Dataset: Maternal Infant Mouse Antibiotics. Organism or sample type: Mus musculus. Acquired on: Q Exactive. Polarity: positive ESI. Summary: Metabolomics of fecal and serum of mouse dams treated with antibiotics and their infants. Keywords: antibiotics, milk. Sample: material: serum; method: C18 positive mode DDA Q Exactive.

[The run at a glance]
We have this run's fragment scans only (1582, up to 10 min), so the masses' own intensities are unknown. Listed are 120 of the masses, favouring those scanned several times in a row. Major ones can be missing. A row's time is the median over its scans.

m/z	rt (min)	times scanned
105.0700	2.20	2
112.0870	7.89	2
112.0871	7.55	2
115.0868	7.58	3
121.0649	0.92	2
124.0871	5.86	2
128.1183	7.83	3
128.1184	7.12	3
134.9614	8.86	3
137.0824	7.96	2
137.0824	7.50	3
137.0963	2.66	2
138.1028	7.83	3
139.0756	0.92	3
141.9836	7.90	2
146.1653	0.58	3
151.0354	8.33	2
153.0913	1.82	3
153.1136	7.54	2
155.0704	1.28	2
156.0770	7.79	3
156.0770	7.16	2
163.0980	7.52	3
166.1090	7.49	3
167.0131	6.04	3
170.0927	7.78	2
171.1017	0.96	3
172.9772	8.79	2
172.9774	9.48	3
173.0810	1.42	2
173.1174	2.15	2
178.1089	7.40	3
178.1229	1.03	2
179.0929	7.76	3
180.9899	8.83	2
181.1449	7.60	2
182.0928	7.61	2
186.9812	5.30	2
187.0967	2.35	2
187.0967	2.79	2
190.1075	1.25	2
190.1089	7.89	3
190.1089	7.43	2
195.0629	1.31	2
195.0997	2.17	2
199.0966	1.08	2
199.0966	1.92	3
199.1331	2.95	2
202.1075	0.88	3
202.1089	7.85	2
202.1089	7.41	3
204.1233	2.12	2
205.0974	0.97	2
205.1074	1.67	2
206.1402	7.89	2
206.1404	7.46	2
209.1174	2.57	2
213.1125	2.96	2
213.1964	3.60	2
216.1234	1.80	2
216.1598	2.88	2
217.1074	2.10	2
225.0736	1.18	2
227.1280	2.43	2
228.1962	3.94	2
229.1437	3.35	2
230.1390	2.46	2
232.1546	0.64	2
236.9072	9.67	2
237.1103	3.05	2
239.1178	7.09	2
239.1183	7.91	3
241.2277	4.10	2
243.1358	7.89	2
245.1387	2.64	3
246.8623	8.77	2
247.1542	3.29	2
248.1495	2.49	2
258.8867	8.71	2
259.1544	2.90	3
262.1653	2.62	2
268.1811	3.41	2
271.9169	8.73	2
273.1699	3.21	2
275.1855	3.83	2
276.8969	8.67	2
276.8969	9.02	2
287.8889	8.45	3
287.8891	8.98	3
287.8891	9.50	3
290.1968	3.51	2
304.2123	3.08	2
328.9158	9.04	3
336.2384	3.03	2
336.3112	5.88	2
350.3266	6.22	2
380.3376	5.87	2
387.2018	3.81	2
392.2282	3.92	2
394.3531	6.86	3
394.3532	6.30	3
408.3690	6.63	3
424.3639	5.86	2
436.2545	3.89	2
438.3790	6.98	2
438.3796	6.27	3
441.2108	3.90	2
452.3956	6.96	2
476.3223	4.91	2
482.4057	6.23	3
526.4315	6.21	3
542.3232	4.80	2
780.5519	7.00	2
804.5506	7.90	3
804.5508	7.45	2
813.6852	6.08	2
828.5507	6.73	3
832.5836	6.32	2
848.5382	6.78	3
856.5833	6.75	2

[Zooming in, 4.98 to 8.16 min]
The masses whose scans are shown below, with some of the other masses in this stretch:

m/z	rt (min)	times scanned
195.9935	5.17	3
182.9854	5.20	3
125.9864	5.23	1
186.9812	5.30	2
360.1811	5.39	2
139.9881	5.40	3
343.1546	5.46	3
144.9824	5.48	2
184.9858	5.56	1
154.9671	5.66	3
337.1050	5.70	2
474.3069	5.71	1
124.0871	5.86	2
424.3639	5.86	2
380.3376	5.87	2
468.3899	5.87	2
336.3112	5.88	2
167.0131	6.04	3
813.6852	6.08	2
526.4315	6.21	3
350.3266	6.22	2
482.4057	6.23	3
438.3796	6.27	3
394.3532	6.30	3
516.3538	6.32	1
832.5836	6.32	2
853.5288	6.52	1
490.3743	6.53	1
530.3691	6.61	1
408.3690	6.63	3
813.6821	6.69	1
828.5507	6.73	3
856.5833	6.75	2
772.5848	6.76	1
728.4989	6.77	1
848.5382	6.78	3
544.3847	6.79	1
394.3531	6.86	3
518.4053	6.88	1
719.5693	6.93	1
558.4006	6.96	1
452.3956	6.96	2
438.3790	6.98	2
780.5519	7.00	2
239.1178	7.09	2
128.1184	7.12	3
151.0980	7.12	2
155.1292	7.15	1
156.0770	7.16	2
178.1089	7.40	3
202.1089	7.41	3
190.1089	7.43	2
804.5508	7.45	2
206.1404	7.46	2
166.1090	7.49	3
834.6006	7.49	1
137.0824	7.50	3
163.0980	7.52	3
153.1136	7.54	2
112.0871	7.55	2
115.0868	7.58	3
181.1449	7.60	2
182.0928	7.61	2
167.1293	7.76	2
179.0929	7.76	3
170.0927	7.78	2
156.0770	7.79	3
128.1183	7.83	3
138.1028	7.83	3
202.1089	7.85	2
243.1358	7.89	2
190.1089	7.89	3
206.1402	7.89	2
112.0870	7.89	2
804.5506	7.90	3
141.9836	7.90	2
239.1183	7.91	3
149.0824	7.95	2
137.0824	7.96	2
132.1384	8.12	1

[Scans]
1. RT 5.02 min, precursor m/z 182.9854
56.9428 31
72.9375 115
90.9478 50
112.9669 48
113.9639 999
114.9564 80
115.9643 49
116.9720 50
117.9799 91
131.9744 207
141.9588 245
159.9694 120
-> Reads as inorganic or metal-containing ion.

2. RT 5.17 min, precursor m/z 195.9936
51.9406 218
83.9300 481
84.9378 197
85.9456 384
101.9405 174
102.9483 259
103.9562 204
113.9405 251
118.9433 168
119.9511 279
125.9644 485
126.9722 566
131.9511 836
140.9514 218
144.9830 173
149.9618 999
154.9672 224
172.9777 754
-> Reads as inorganic or metal-containing ion.

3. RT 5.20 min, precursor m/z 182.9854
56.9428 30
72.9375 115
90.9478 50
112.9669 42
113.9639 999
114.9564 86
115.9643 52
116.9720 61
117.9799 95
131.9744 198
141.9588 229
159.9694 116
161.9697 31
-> Reads as inorganic or metal-containing ion.

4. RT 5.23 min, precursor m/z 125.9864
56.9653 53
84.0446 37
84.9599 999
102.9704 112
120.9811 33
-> Probably not a sample metabolite as such: calcium adduct ion, CaC3H4NO2+.

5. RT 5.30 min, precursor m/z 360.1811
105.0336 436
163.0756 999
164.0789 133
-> [M+NH4]+ of C20H22O5; best candidate, uncertain: Di(propylene glycol) dibenzoate, CC(COCC(C)OC(=O)c1ccccc1)OC(=O)c1ccccc1. Likely class: Benzene and substituted derivatives.
Ranked candidates for C20H22O5 [M+NH4]+: Di(propylene glycol) dibenzoate, CC(COCC(C)OC(=O)c1ccccc1)OC(=O)c1ccccc1, p=0.63 | 2-(2-benzoyloxypropoxy)propyl benzoate, CC(COC(=O)c1ccccc1)OCC(C)OC(=O)c1ccccc1, p=0.14 | 2-(1-benzoyloxypropan-2-yloxy)propyl benzoate, CC(COC(=O)c1ccccc1)OC(C)COC(=O)c1ccccc1, p=0.06 | 3-(3-benzoyloxypropoxy)propyl benzoate, O=C(OCCCOCCCOC(=O)c1ccccc1)c1ccccc1, p=0.04 | not listed, p=0.13
Peak assignments: 163.0756: C10H11O2+ | 105.0336: C7H5O+

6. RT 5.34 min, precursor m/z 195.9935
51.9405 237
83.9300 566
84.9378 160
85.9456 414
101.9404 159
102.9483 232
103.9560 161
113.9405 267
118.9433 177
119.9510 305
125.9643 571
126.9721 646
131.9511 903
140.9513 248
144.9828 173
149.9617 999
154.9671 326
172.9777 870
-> Reads as inorganic or metal-containing ion.

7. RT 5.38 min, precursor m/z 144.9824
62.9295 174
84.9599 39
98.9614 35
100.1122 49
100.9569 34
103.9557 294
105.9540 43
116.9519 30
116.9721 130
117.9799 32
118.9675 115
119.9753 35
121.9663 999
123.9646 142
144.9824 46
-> Reads as inorganic or metal-containing ion.

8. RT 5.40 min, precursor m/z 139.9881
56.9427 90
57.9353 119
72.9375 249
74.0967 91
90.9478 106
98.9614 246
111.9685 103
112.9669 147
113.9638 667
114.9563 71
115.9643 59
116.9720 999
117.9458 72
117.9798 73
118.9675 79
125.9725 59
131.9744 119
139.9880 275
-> Reads as inorganic or metal-containing ion.

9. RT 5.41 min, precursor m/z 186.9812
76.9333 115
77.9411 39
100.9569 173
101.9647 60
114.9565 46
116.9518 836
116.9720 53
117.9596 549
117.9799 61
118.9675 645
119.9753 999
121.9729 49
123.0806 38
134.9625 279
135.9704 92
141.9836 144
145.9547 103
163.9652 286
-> Reads as inorganic or metal-containing ion.

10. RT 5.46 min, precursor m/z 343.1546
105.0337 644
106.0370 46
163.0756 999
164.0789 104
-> [M+H]+ of C20H22O5; best candidate, uncertain: Di(propylene glycol) dibenzoate, CC(COCC(C)OC(=O)c1ccccc1)OC(=O)c1ccccc1. Likely class: Benzene and substituted derivatives.
Ranked candidates for C20H22O5 [M+H]+: Di(propylene glycol) dibenzoate, CC(COCC(C)OC(=O)c1ccccc1)OC(=O)c1ccccc1, p=0.61 | 2-(2-benzoyloxypropoxy)propyl benzoate, CC(COC(=O)c1ccccc1)OCC(C)OC(=O)c1ccccc1, p=0.11 | 3-(3-benzoyloxypropoxy)propyl benzoate, O=C(OCCCOCCCOC(=O)c1ccccc1)c1ccccc1, p=0.10 | 2-(1-benzoyloxypropan-2-yloxy)propyl benzoate, CC(COC(=O)c1ccccc1)OC(C)COC(=O)c1ccccc1, p=0.09 | not listed, p=0.09
Peak assignments: 163.0756: C10H11O2+ | 105.0337: C7H5O+

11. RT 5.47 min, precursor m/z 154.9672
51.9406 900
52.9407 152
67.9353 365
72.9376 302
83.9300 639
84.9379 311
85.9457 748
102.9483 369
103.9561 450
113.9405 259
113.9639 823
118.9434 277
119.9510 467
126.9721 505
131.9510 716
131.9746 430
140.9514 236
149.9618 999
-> Reads as inorganic or metal-containing ion.

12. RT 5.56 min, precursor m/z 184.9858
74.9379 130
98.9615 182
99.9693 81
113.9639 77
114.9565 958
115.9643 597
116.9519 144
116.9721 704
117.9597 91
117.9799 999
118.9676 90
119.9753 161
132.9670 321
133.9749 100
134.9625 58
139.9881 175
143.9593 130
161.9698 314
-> Reads as inorganic or metal-containing ion.

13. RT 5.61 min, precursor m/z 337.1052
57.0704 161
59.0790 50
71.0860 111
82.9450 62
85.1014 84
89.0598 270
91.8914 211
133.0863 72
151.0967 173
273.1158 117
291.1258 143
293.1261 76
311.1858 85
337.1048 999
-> Best ion formula, uncertain: C18H18NaO5+. A better scan would help confirm this.

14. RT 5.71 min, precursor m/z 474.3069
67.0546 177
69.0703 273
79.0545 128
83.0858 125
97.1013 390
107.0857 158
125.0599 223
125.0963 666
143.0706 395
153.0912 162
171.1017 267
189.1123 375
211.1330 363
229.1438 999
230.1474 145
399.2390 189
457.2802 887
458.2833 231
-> Composition C24H44NO8+; not identified further.
Peak assignments: 457.2802: C24H41O8+ | 399.2390: C21H35O7+ | 229.1438: C12H21O4+ | 211.1330: C12H19O3+ | 189.1123: C9H17O4+ | 171.1017: C9H15O3+ | 153.0912: C9H13O2+ | 143.0706: C7H11O3+ | 125.0963: C8H13O+ | 125.0599: C7H9O2+ | 107.0857: C8H11+ | 97.1013: C7H13+ | 83.0858: C6H11+ | 79.0545: C6H7+ | 69.0703: C5H9+ | 67.0546: C5H7+

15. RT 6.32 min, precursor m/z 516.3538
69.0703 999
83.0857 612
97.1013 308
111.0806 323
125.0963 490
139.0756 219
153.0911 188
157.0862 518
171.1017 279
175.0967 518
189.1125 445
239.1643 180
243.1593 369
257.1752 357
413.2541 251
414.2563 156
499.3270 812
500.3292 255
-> Best ion formula, uncertain: C27H50NO8+.
Peak assignments: 499.3270: C27H47O8+ | 413.2541: C22H37O7+ | 257.1752: C14H25O4+ | 243.1593: C13H23O4+ | 239.1643: C14H23O3+ | 189.1125: C9H17O4+ | 175.0967: C8H15O4+ | 171.1017: C9H15O3+ | 157.0862: C8H13O3+ | 153.0911: C9H13O2+ | 139.0756: C8H11O2+ | 125.0963: C8H13O+ | 111.0806: C7H11O+ | 97.1013: C7H13+ | 83.0857: C6H11+ | 69.0703: C5H9+

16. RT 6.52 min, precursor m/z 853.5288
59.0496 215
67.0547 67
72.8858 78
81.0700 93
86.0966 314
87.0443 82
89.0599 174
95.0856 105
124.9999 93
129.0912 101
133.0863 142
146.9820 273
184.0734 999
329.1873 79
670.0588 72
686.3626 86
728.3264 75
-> Fragments with one fitting formula: 133.0863 C6H13O3+, 129.0912 C7H13O2+, 95.0856 C7H11+, 89.0599 C4H9O2+, 87.0443 C4H7O2+, 86.0966 C5H12N+, 81.0700 C6H9+, 67.0547 C5H7+, 59.0496 C3H7O+. Commonly read as 89.0599 (polyethylene glycol unit), though other structures fit.

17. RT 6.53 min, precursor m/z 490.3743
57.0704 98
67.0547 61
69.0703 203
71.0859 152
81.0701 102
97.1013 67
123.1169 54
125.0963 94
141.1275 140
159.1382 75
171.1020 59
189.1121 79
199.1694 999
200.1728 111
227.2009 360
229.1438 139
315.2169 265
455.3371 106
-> Ion C26H52NO7+, likely [M+NH4]+ of C26H48O7; structure open. Likely class: Fatty Acyls.
Peak assignments: 455.3371: C26H47O6+ | 315.2169: C17H31O5+ | 229.1438: C12H21O4+ | 227.2009: C14H27O2+ | 199.1694: C12H23O2+ | 189.1121: C9H17O4+ | 171.1020: C9H15O3+ | 159.1382: C9H19O2+ | 141.1275: C9H17O+ | 125.0963: C8H13O+ | 123.1169: C9H15+ | 97.1013: C7H13+ | 81.0701: C6H9+ | 71.0859: C5H11+ | 69.0703: C5H9+ | 67.0547: C5H7+ | 57.0704: C4H9+

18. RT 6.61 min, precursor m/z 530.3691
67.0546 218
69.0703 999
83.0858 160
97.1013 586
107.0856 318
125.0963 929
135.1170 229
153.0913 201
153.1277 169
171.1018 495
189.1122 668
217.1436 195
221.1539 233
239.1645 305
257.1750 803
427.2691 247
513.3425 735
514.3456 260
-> Best ion formula, uncertain: C28H52NO8+.
Peak assignments: 513.3425: C28H49O8+ | 427.2691: C23H39O7+ | 257.1750: C14H25O4+ | 239.1645: C14H23O3+ | 221.1539: C14H21O2+ | 217.1436: C11H21O4+ | 189.1122: C9H17O4+ | 171.1018: C9H15O3+ | 153.1277: C10H17O+ | 153.0913: C9H13O2+ | 135.1170: C10H15+ | 125.0963: C8H13O+ | 107.0856: C8H11+ | 97.1013: C7H13+ | 83.0858: C6H11+ | 69.0703: C5H9+ | 67.0546: C5H7+

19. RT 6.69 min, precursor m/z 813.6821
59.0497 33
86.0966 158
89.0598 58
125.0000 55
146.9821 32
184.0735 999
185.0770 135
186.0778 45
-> Lipid SM 42:2;O2 (C47H93N2O6P, [M+H]+); chains and positions are not fixed.
Peak assignments: 184.0735: C5H15NO4P+ | 125.0000: C2H6O4P+ | 86.0966: C5H12N+

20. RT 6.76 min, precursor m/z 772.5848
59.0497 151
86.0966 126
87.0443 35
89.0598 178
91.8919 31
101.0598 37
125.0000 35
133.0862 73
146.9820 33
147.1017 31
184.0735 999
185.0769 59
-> Ion C43H83NO8P+, likely [M+H]+ of C43H82NO8P; structure open. Likely class: Glycerophospholipids.
Peak assignments: 184.0735: C5H15NO4P+ | 86.0966: C5H12N+ | 59.0497: C3H7O+

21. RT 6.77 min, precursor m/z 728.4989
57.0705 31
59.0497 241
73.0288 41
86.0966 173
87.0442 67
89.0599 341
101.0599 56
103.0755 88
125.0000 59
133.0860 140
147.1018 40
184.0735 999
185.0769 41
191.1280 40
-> Fragments with one fitting formula: 133.0860 C6H13O3+, 103.0755 C5H11O2+, 101.0599 C5H9O2+, 89.0599 C4H9O2+, 87.0442 C4H7O2+, 86.0966 C5H12N+, 59.0497 C3H7O+. Commonly read as 89.0599 (polyethylene glycol unit), though other structures fit.

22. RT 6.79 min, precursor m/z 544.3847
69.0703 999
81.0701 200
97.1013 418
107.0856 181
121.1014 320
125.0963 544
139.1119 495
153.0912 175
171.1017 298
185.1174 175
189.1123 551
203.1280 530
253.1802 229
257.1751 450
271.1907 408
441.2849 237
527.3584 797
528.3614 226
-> Ion C29H54NO8+, likely [M+NH4]+ of C29H50O8; structure open.
Peak assignments: 527.3584: C29H51O8+ | 441.2849: C24H41O7+ | 271.1907: C15H27O4+ | 257.1751: C14H25O4+ | 253.1802: C15H25O3+ | 203.1280: C10H19O4+ | 189.1123: C9H17O4+ | 185.1174: C10H17O3+ | 171.1017: C9H15O3+ | 153.0912: C9H13O2+ | 139.1119: C9H15O+ | 125.0963: C8H13O+ | 121.1014: C9H13+ | 107.0856: C8H11+ | 97.1013: C7H13+ | 81.0701: C6H9+ | 69.0703: C5H9+

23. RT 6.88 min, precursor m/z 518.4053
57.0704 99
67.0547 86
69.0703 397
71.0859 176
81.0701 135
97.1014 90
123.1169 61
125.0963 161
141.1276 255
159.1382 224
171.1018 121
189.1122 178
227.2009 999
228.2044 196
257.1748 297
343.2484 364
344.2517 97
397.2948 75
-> Ion C28H56NO7+, likely [M+NH4]+ of C28H52O7; structure open. Likely class: Fatty Acyls.
Ranked candidates for C28H52O7 [M+NH4]+: CCCCCCCCC(=O)OCC(C)(C)COC(=O)CCCCCCCC(=O)OCC(C)(C)CO (in silico), p=0.15 | not listed, p=0.85
Peak assignments: 343.2484: C19H35O5+ | 257.1748: C14H25O4+ | 227.2009: C14H27O2+ | 189.1122: C9H17O4+ | 171.1018: C9H15O3+ | 159.1382: C9H19O2+ | 141.1276: C9H17O+ | 125.0963: C8H13O+ | 123.1169: C9H15+ | 97.1014: C7H13+ | 81.0701: C6H9+ | 71.0859: C5H11+ | 69.0703: C5H9+ | 67.0547: C5H7+ | 57.0704: C4H9+

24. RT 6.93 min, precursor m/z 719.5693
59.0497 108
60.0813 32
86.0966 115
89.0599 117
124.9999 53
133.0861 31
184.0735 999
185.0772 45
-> Ion C39H80N2O7P+, likely [M+H]+ of C39H79N2O7P; structure open.
Peak assignments: 184.0735: C5H15NO4P+ | 124.9999: C2H6O4P+ | 86.0966: C5H12N+ | 59.0497: C3H7O+

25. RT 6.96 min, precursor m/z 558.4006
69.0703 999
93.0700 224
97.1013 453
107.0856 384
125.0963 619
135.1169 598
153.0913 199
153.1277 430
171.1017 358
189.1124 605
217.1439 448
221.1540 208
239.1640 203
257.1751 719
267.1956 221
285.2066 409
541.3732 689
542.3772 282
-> Ion C30H56NO8+, likely [M+NH4]+ of C30H52O8; structure open.
Peak assignments: 541.3732: C30H53O8+ | 285.2066: C16H29O4+ | 267.1956: C16H27O3+ | 257.1751: C14H25O4+ | 239.1640: C14H23O3+ | 221.1540: C14H21O2+ | 217.1439: C11H21O4+ | 189.1124: C9H17O4+ | 171.1017: C9H15O3+ | 153.1277: C10H17O+ | 153.0913: C9H13O2+ | 135.1169: C10H15+ | 125.0963: C8H13O+ | 107.0856: C8H11+ | 97.1013: C7H13+ | 93.0700: C7H9+ | 69.0703: C5H9+

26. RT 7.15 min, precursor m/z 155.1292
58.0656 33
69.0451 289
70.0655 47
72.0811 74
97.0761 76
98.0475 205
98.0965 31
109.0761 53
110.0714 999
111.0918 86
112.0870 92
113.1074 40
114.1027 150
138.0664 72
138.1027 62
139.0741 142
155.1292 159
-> Composition C7H15N4+; not identified further.
Peak assignments: 155.1292: precursor | 138.1027: C7H12N3+ | 114.1027: C5H12N3+ | 112.0870: C5H10N3+ | 111.0918: C6H11N2+ | 110.0714: C5H8N3+ | 109.0761: C6H9N2+ | 97.0761: C5H9N2+ | 72.0811: C4H10N+ | 70.0655: C4H8N+ | 69.0451: C3H5N2+

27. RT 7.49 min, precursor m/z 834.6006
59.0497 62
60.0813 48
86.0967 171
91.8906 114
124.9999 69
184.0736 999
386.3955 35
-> PC 40:6, C48H84NO8P, [M+H]+; phosphatidylcholine by its class-specific fragments.
Peak assignments: 184.0736: C5H15NO4P+ | 124.9999: C2H6O4P+ | 86.0967: C5H12N+ | 60.0813: C3H10N+ | 59.0497: C3H7O+

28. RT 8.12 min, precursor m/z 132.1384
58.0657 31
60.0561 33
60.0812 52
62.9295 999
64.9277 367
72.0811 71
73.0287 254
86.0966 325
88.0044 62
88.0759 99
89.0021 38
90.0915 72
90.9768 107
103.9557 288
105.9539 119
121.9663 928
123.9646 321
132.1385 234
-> Best ion formula, uncertain: C7H18NO+. Much of the strong signal is not assigned to this ion.

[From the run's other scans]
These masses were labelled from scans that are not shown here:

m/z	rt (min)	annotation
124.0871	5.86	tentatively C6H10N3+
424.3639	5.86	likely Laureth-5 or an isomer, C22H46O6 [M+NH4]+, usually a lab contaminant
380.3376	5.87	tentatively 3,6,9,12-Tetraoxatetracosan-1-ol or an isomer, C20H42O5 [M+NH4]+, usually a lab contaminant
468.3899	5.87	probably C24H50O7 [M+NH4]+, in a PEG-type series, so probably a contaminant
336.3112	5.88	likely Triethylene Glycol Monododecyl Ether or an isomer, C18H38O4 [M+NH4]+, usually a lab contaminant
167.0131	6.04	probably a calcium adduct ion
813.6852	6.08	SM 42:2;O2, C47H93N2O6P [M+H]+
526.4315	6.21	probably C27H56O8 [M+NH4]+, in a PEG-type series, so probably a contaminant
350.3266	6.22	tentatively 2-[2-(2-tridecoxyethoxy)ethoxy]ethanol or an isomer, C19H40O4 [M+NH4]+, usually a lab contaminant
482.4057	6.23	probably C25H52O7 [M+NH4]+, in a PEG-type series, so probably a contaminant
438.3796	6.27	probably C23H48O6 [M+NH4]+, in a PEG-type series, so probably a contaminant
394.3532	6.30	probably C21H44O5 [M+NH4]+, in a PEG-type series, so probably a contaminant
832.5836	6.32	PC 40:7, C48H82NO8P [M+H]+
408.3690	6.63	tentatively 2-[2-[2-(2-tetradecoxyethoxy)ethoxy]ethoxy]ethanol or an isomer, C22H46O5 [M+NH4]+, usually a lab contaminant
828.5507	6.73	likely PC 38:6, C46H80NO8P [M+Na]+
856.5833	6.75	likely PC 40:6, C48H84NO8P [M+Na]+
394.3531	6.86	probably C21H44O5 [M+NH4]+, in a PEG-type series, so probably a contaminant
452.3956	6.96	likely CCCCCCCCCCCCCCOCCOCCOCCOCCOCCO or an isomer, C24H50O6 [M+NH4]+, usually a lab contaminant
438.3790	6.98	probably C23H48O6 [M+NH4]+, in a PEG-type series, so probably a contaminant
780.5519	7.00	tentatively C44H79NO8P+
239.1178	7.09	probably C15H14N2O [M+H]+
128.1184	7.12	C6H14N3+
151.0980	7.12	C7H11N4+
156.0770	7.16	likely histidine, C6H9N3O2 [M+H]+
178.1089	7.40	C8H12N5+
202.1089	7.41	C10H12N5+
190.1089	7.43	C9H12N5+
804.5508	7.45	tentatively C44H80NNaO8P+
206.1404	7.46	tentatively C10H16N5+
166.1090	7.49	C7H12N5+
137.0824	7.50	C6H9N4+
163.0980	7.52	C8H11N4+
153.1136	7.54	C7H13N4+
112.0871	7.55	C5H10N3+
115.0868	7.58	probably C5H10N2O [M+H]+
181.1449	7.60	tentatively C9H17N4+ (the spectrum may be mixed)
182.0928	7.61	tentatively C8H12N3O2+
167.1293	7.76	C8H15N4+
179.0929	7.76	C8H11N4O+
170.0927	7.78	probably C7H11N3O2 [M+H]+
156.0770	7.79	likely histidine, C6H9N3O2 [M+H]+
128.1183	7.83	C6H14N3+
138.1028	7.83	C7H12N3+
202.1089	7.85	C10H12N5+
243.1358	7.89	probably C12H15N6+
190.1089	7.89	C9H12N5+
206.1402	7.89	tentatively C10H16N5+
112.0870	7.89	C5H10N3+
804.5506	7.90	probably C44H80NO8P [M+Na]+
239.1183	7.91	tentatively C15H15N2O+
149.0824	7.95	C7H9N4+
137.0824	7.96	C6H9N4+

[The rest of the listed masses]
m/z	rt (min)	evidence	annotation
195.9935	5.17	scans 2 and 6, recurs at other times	probably an inorganic or metal-containing ion (perhaps background, or a peak's tail)
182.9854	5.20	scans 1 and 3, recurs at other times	probably an inorganic or metal-containing ion (perhaps background, or a peak's tail)
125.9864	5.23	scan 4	probably a calcium adduct ion
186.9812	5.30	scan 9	probably an inorganic or metal-containing ion
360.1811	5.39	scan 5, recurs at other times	tentatively Di(propylene glycol) dibenzoate, C20H22O5 [M+NH4]+, usually a lab contaminant (perhaps background, or a peak's tail)
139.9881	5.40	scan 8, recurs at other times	probably an inorganic or metal-containing ion (perhaps background, or a peak's tail)
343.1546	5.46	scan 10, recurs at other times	tentatively Di(propylene glycol) dibenzoate, C20H22O5 [M+H]+, usually a lab contaminant (perhaps background, or a peak's tail)
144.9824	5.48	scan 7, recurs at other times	probably an inorganic or metal-containing ion (perhaps background, or a peak's tail)
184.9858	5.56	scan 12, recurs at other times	probably an inorganic or metal-containing ion (perhaps background, or a peak's tail)
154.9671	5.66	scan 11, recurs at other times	probably an inorganic or metal-containing ion (perhaps background, or a peak's tail)
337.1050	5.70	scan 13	tentatively C18H18NaO5+
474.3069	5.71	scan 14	C24H44NO8+
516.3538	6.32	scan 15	tentatively C27H50NO8+
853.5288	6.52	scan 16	not assigned
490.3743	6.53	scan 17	probably C26H48O7 [M+NH4]+
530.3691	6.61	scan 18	tentatively C28H52NO8+
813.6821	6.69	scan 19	SM 42:2;O2, C47H93N2O6P [M+H]+
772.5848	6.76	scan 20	probably C43H82NO8P [M+H]+
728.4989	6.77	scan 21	not assigned
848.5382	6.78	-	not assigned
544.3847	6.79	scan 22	probably C29H50O8 [M+NH4]+
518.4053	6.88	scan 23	probably C28H52O7 [M+NH4]+
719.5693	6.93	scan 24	probably C39H79N2O7P [M+H]+
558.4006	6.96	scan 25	probably C30H52O8 [M+NH4]+
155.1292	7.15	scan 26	C7H15N4+
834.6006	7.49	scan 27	PC 40:6, C48H84NO8P [M+H]+
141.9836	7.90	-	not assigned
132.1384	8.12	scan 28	tentatively C7H18NO+ (the spectrum may be mixed)